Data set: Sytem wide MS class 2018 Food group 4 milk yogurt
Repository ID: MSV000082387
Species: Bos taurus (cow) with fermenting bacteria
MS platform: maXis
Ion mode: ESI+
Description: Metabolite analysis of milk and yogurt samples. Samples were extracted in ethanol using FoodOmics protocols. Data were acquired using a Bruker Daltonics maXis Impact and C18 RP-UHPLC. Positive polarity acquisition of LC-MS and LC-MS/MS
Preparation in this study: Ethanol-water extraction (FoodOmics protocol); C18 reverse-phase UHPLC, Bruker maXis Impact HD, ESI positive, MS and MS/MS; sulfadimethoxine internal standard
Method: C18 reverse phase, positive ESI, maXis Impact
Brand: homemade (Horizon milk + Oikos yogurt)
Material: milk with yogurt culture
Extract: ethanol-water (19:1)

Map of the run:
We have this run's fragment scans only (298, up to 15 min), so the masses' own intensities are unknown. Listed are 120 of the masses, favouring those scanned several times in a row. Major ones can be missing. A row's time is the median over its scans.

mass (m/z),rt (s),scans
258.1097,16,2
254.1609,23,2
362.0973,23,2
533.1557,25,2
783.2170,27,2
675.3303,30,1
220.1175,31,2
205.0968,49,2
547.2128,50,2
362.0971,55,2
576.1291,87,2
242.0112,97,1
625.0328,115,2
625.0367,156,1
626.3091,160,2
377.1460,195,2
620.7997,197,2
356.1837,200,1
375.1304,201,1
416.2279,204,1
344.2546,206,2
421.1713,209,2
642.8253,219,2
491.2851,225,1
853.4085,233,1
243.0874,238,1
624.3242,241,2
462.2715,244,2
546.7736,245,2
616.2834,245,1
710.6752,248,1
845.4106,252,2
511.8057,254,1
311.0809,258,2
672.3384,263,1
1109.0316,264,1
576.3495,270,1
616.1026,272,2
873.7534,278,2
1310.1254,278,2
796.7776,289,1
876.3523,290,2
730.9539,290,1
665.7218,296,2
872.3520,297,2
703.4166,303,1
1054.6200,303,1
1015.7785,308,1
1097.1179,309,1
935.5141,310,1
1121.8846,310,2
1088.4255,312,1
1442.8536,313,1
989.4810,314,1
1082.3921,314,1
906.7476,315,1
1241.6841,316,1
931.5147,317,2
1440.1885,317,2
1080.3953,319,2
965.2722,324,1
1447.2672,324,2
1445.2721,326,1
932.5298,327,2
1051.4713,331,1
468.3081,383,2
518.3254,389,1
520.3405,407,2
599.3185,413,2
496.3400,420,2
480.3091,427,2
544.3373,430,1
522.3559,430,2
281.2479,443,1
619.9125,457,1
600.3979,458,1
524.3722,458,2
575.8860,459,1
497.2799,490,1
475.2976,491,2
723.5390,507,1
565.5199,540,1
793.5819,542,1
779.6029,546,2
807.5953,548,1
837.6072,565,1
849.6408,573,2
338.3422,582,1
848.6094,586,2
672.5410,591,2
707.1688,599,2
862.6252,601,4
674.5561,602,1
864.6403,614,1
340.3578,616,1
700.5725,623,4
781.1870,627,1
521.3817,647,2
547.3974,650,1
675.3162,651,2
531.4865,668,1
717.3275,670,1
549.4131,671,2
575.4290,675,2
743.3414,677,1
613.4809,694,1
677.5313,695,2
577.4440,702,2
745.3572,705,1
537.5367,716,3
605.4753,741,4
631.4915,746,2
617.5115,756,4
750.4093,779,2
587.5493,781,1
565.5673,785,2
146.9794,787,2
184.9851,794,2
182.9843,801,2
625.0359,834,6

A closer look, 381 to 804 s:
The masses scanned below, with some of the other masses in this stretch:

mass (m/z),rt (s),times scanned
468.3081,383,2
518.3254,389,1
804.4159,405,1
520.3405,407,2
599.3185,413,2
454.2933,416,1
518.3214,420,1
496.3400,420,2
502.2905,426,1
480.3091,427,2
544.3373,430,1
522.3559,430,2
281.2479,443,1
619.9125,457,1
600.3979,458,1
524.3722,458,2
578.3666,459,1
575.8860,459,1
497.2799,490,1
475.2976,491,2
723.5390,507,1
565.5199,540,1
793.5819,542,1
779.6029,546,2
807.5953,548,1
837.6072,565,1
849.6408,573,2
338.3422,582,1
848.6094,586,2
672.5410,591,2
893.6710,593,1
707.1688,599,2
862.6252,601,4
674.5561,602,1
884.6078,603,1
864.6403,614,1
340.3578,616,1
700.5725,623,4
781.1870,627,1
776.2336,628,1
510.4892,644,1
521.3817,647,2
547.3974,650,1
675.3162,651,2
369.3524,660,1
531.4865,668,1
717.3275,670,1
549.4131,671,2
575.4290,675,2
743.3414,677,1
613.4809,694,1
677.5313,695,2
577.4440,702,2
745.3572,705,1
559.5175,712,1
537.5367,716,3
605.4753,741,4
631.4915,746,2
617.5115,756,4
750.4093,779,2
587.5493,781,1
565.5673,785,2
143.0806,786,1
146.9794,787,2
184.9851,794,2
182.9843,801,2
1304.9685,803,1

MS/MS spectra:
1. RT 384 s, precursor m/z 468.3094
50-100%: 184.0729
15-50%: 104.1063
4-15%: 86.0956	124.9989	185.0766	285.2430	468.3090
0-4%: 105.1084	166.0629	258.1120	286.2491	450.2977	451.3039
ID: [M+H]+ of LPC 14:0, C22H46NO7P (rule-based lipid annotation).
Fragment ions: 86.0956 C5H12N+; 104.1063 C5H14NO+; 124.9989 C2H6O4P+; 184.0729 C5H15NO4P+; 468.3090 C22H47NO7P+ (precursor)

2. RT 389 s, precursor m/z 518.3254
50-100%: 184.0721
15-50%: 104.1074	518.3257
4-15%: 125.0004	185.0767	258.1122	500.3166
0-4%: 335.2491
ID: Lipid: LPC 18:3 (C26H48NO7P, [M+H]+). Double-bond position and branching are not determined.
Fragment ions: 104.1074 C5H14NO+; 184.0721 C5H15NO4P+; 258.1122 C15H16NO3+; 518.3257 C26H49NO7P+ (precursor)

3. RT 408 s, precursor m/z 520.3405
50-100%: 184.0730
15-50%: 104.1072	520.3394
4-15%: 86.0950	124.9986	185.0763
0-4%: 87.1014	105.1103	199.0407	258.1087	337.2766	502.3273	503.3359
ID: Level 3: LPC 18:2 | C26H50NO7P | [M+H]+.
Fragment ions: 86.0950 C5H12N+; 104.1072 C5H14NO+; 124.9986 C2H6O4P+; 184.0730 C5H15NO4P+; 520.3394 C26H51NO7P+ (precursor)

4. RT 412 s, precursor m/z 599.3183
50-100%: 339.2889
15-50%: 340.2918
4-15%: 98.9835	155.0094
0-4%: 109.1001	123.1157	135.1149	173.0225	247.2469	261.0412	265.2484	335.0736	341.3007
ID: C27H52O12P+; most likely C27H51O12P as [M+H]+. No structure assigned. Likely class: Glycerophospholipids.
Fragment ions: 98.9835 H4O4P+; 155.0094 C3H8O5P+; 339.2889 C21H39O3+

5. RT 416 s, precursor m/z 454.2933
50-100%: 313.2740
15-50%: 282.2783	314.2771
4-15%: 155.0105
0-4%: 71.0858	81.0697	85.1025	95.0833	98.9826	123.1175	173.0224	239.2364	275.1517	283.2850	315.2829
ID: [M+H]+ of LPE 16:0, C21H44NO7P (rule-based lipid annotation).
Fragment ions: 155.0105 C3H8O5P+; 282.2783 C18H36NO+

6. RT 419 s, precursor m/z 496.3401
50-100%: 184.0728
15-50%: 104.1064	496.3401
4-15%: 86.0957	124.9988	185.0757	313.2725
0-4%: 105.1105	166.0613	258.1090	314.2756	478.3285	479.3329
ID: Lipid: LPC 16:0 (C24H50NO7P, [M+H]+).
Fragment ions: 86.0957 C5H12N+; 104.1064 C5H14NO+; 124.9988 C2H6O4P+; 184.0728 C5H15NO4P+; 313.2725 C19H37O3+; 496.3401 C24H51NO7P+ (precursor)

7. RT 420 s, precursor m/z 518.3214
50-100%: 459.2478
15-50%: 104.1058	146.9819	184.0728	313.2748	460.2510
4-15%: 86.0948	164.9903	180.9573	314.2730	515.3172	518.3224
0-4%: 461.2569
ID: Elutes with scan 6, and the two masses fit one molecule, C24H50NO7P, as [M+H]+ there and [M+Na]+ here. That would make the ion C24H50NNaO7P+.

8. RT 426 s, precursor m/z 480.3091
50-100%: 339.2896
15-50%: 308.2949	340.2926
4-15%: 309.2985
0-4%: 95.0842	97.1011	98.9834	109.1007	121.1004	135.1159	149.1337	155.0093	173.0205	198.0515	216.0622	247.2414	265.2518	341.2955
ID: LPE 18:1, C23H46NO7P, [M+H]+; lysophosphatidylethanolamine by its class-specific fragments.

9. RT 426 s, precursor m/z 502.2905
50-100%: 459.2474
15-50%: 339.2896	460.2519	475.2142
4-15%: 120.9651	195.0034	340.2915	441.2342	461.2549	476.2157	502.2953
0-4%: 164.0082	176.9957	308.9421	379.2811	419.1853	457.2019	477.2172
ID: Appears at about the same time as scan 8, and together they fit one molecule, C23H46NO7P, as [M+H]+ there and [M+Na]+ here. The ion is then C23H46NNaO7P+.
Fragment ions: 441.2342 C21H39NaO6P+ (loss of C2H7NO); 459.2474 C21H41NaO7P+ (loss of C2H5N)

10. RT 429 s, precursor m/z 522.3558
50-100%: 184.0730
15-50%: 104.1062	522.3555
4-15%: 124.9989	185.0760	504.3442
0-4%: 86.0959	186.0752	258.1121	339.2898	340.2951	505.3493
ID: LPC 18:1, C26H52NO7P, [M+H]+; lysophosphatidylcholine by its class-specific fragments.
Fragment ions: 104.1062 C5H14NO+; 124.9989 C2H6O4P+; 184.0730 C5H15NO4P+; 504.3442 C26H51NO6P+ (loss of H2O); 522.3555 C26H53NO7P+ (precursor)

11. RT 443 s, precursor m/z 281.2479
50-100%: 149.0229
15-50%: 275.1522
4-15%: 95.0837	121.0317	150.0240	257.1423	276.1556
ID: Tentative composition C18H33O2+. The call may need more than this one scan. Much of the strong signal is not assigned to this ion.

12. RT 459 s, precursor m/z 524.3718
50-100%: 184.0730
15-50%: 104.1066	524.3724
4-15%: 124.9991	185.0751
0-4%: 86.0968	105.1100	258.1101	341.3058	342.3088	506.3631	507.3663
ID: [M+H]+ of LPC 18:0, C26H54NO7P (rule-based lipid annotation).
Fragment ions: 104.1066 C5H14NO+; 124.9991 C2H6O4P+; 184.0730 C5H15NO4P+; 524.3724 C26H55NO7P+ (precursor)

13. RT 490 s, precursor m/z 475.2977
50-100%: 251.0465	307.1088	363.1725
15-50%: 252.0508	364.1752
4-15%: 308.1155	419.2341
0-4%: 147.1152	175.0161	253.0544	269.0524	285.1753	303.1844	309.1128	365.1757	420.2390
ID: C28H44O4P+; most likely C28H43O4P as [M+H]+. No structure assigned. Likely class: Organic phosphoric acids and derivatives.
Fragment ions: 251.0465 C12H12O4P+; 307.1088 C16H20O4P+; 308.1155 C16H21O4P+•; 419.2341 C24H36O4P+ (loss of C4H8)

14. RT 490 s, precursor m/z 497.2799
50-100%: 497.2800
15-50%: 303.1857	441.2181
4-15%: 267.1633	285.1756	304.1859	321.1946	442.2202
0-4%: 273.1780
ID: Comes out with scan 13, and together they fit one molecule, C28H43O4P, as [M+H]+ there and [M+Na]+ here. Going by this scan only: Level 4: C22H37FN8O2S | [M+H]+.
Fragment ions: 273.1780 C14H26FN2S+; 303.1857 C18H24FN2O+; 304.1859 C14H22N7O+; 441.2181 C18H30FN8O2S+ (loss of C4H8); 497.2800 C22H38FN8O2S+ (precursor)

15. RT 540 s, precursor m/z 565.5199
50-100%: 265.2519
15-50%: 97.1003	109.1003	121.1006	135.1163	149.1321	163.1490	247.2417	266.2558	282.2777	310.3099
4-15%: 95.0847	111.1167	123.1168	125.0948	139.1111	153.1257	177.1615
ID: Ion formula C36H69O4+; adduct and structure open. Likely class: Fatty Acyls.
Fragment ions: 95.0847 C7H11+; 97.1003 C7H13+; 109.1003 C8H13+; 111.1167 C8H15+; 121.1006 C9H13+; 123.1168 C9H15+; 125.0948 C8H13O+; 135.1163 C10H15+; 139.1111 C9H15O+; 149.1321 C11H17+; 153.1257 C10H17O+; 247.2417 C18H31+; 265.2519 C18H33O+

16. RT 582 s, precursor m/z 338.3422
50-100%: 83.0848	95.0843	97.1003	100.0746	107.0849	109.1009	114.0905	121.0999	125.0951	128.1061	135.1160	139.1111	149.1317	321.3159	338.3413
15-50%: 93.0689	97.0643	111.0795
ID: FA 22:1 amide, C22H43NO, [M+H]+ (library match). Compound class: fatty acid amide.
Fragment ions: 83.0848 C6H11+; 93.0689 C7H9+; 95.0843 C7H11+; 97.0643 C6H9O+; 97.1003 C7H13+; 100.0746 C5H10NO+; 107.0849 C8H11+; 109.1009 C8H13+; 111.0795 C7H11O+; 114.0905 C6H12NO+; 121.0999 C9H13+; 125.0951 C8H13O+; 128.1061 C7H14NO+; 135.1160 C10H15+; 139.1111 C9H15O+; 149.1317 C11H17+; 338.3413 C22H44NO+ (precursor)

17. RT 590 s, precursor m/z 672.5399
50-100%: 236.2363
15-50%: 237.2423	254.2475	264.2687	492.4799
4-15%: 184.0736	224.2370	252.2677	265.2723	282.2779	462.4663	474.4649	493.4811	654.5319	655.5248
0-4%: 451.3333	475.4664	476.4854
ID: Lipid: HexCer 32:1;O2 (C38H73NO8, [M+H]+).
Fragment ions: 236.2363 C16H30N+; 252.2677 C17H34N+; 254.2475 C16H32NO+; 282.2779 C18H36NO+; 462.4663 C31H60NO+; 474.4649 C32H60NO+

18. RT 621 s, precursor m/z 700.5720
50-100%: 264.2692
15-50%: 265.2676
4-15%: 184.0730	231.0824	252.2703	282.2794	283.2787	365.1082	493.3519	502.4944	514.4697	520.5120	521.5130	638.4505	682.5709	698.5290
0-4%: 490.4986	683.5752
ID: Ion formula C40H78NO8+; adduct and structure open. A better scan would help confirm this.

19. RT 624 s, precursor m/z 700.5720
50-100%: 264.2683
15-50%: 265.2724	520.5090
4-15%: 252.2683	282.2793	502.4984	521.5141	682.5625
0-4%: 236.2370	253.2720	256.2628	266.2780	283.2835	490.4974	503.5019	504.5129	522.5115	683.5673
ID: Level 3: HexCer 18:1;O2/16:0 | C40H77NO8 | [M+H]+.
Fragment ions: 264.2683 C18H34N+

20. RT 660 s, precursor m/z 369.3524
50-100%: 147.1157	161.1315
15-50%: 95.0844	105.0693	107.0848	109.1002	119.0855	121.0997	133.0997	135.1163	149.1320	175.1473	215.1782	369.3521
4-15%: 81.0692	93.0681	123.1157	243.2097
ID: Ion formula C27H45+; adduct and structure open. Likely class: Steroids and steroid derivatives.
Fragment ions: 81.0692 C6H9+; 95.0844 C7H11+; 105.0693 C8H9+; 107.0848 C8H11+; 109.1002 C8H13+; 119.0855 C9H11+; 121.0997 C9H13+; 123.1157 C9H15+; 133.0997 C10H13+; 135.1163 C10H15+; 147.1157 C11H15+; 149.1320 C11H17+; 161.1315 C12H17+; 175.1473 C13H19+; 215.1782 C16H23+; 243.2097 C18H27+; 369.3521 C27H45+ (precursor)

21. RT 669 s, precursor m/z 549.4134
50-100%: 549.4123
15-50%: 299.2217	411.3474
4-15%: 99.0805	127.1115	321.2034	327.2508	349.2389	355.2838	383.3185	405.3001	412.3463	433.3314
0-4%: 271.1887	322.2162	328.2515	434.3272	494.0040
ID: Tentative composition C31H58NaO6+. A better scan would help confirm this.

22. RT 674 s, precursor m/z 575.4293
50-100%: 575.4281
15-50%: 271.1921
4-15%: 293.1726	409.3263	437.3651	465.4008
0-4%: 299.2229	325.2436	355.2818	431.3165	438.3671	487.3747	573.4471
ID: Ion formula C33H60NaO6+; adduct and structure open. A better scan would help confirm this.

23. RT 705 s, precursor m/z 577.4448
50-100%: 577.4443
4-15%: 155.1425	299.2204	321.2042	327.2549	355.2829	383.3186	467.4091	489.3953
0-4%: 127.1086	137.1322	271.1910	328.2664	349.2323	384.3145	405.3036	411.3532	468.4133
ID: By mass alone: 155.1425 C10H19O+, 137.1322 C10H17+.

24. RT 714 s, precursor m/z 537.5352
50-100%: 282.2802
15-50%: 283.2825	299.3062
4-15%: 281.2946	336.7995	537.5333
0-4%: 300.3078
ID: Tentative composition C34H69N2O2+. A better scan would help confirm this.

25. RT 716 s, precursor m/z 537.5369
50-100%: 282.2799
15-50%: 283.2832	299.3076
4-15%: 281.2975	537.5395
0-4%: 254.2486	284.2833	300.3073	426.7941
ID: Tentative composition C34H69N2O2+. A better scan would help confirm this.

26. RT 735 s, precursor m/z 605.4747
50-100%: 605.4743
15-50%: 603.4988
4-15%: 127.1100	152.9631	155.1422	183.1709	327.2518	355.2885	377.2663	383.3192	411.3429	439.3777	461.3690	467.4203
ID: Ion formula C35H66NaO6+; adduct and structure open.

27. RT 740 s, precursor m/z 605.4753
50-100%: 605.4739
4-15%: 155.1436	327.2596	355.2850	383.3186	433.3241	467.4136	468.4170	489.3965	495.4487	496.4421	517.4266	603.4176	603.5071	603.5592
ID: Tentative composition C35H66NaO6+.

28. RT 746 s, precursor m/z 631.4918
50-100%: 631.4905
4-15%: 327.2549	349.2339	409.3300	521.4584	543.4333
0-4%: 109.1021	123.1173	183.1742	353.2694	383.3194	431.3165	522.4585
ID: Tentative composition C37H68NaO6+. A better scan would help confirm this.

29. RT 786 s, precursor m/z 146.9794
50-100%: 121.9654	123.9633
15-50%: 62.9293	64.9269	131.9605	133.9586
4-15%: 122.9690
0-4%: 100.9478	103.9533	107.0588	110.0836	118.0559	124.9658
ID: Reads as inorganic or metal-containing ion.

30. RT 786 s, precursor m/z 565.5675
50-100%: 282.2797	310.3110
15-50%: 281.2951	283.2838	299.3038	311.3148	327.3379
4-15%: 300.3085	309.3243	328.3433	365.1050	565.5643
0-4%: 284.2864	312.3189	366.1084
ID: Tentative composition C36H73N2O2+. The call may need more than this one scan.

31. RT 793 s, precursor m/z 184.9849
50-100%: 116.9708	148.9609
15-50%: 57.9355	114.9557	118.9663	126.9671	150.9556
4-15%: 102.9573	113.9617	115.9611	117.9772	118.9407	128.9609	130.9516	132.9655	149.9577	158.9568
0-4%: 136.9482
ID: Reads as inorganic or metal-containing ion.

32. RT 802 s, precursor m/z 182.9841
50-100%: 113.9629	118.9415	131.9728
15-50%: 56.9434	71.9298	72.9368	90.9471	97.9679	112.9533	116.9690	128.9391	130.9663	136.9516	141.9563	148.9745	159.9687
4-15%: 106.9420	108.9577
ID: Reads as inorganic or metal-containing ion.

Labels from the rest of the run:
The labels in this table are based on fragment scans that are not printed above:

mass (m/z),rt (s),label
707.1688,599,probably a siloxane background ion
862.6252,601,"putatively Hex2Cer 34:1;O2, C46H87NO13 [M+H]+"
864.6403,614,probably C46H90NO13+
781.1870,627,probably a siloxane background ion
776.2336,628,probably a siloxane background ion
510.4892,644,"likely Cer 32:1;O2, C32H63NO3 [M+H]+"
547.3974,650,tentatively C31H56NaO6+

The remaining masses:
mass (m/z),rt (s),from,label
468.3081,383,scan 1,"LPC 14:0, C22H46NO7P [M+H]+"
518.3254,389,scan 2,"LPC 18:3, C26H48NO7P [M+H]+"
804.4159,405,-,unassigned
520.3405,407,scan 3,"LPC 18:2, C26H50NO7P [M+H]+"
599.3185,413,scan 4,probably C27H51O12P [M+H]+
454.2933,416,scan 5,"LPE 16:0, C21H44NO7P [M+H]+"
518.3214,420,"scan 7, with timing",probably [M+Na]+ of the molecule that gives 496.3400 (LPC 16:0)
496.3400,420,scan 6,"LPC 16:0, C24H50NO7P [M+H]+"
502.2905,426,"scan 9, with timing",probably [M+Na]+ of the molecule that gives 480.3091 (LPE 18:1)
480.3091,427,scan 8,"LPE 18:1, C23H46NO7P [M+H]+"
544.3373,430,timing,probably [M+Na]+ of the molecule that gives 522.3559 (LPC 18:1)
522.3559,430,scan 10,"LPC 18:1, C26H52NO7P [M+H]+"
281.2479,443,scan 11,tentatively C18H33O2+ (the spectrum may be mixed)
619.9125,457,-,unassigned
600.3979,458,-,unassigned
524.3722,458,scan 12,"LPC 18:0, C26H54NO7P [M+H]+"
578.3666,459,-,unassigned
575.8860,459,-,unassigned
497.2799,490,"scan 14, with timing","probably C22H37FN8O2S [M+H]+, though it may just be [M+Na]+ of the molecule that gives 475.2976 (C28H43O4P)"
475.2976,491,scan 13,probably C28H43O4P [M+H]+
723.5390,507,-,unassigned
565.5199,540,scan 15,C36H69O4+
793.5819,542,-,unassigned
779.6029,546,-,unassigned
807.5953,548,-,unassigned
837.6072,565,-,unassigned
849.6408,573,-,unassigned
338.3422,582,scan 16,"putatively FA 22:1 amide, C22H43NO [M+H]+, usually a lab contaminant"
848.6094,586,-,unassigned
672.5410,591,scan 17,"HexCer 32:1;O2, C38H73NO8 [M+H]+"
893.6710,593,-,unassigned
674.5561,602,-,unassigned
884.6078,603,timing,probably [M+Na]+ of the molecule that gives 862.6252 (putatively Hex2Cer 34:1;O2)
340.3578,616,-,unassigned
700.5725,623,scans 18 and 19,"HexCer 18:1;O2/16:0, C40H77NO8 [M+H]+"
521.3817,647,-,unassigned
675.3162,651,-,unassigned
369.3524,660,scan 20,C27H45+
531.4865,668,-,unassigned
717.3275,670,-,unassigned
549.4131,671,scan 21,tentatively C31H58NaO6+
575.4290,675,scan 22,probably C33H60NaO6+
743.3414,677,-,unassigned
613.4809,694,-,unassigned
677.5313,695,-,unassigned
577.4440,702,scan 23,unassigned
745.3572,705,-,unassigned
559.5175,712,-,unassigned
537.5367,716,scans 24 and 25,tentatively C34H69N2O2+
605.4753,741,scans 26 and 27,probably C35H66NaO6+
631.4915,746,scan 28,tentatively C37H68NaO6+
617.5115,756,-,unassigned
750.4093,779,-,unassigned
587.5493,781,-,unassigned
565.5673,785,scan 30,tentatively C36H73N2O2+
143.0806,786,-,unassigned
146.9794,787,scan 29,probably an inorganic or metal-containing ion
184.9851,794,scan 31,probably an inorganic or metal-containing ion
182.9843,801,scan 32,probably an inorganic or metal-containing ion
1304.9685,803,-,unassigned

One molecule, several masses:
- At 420 s, 2 masses probably come from one molecule, LPC 16:0 (C24H50NO7P): 496.3400 [M+H]+ and 518.3214 [M+Na]+.
- At 427 s, 2 masses probably come from one molecule, LPE 18:1 (C23H46NO7P): 480.3091 [M+H]+ and 502.2905 [M+Na]+.
- At 430 s, 2 masses probably come from one molecule, LPC 18:1 (C26H52NO7P): 522.3559 [M+H]+ and 544.3373 [M+Na]+.
- At 601 s, 2 masses probably come from one molecule, putatively Hex2Cer 34:1;O2 (C46H87NO13): 862.6252 [M+H]+ and 884.6078 [M+Na]+.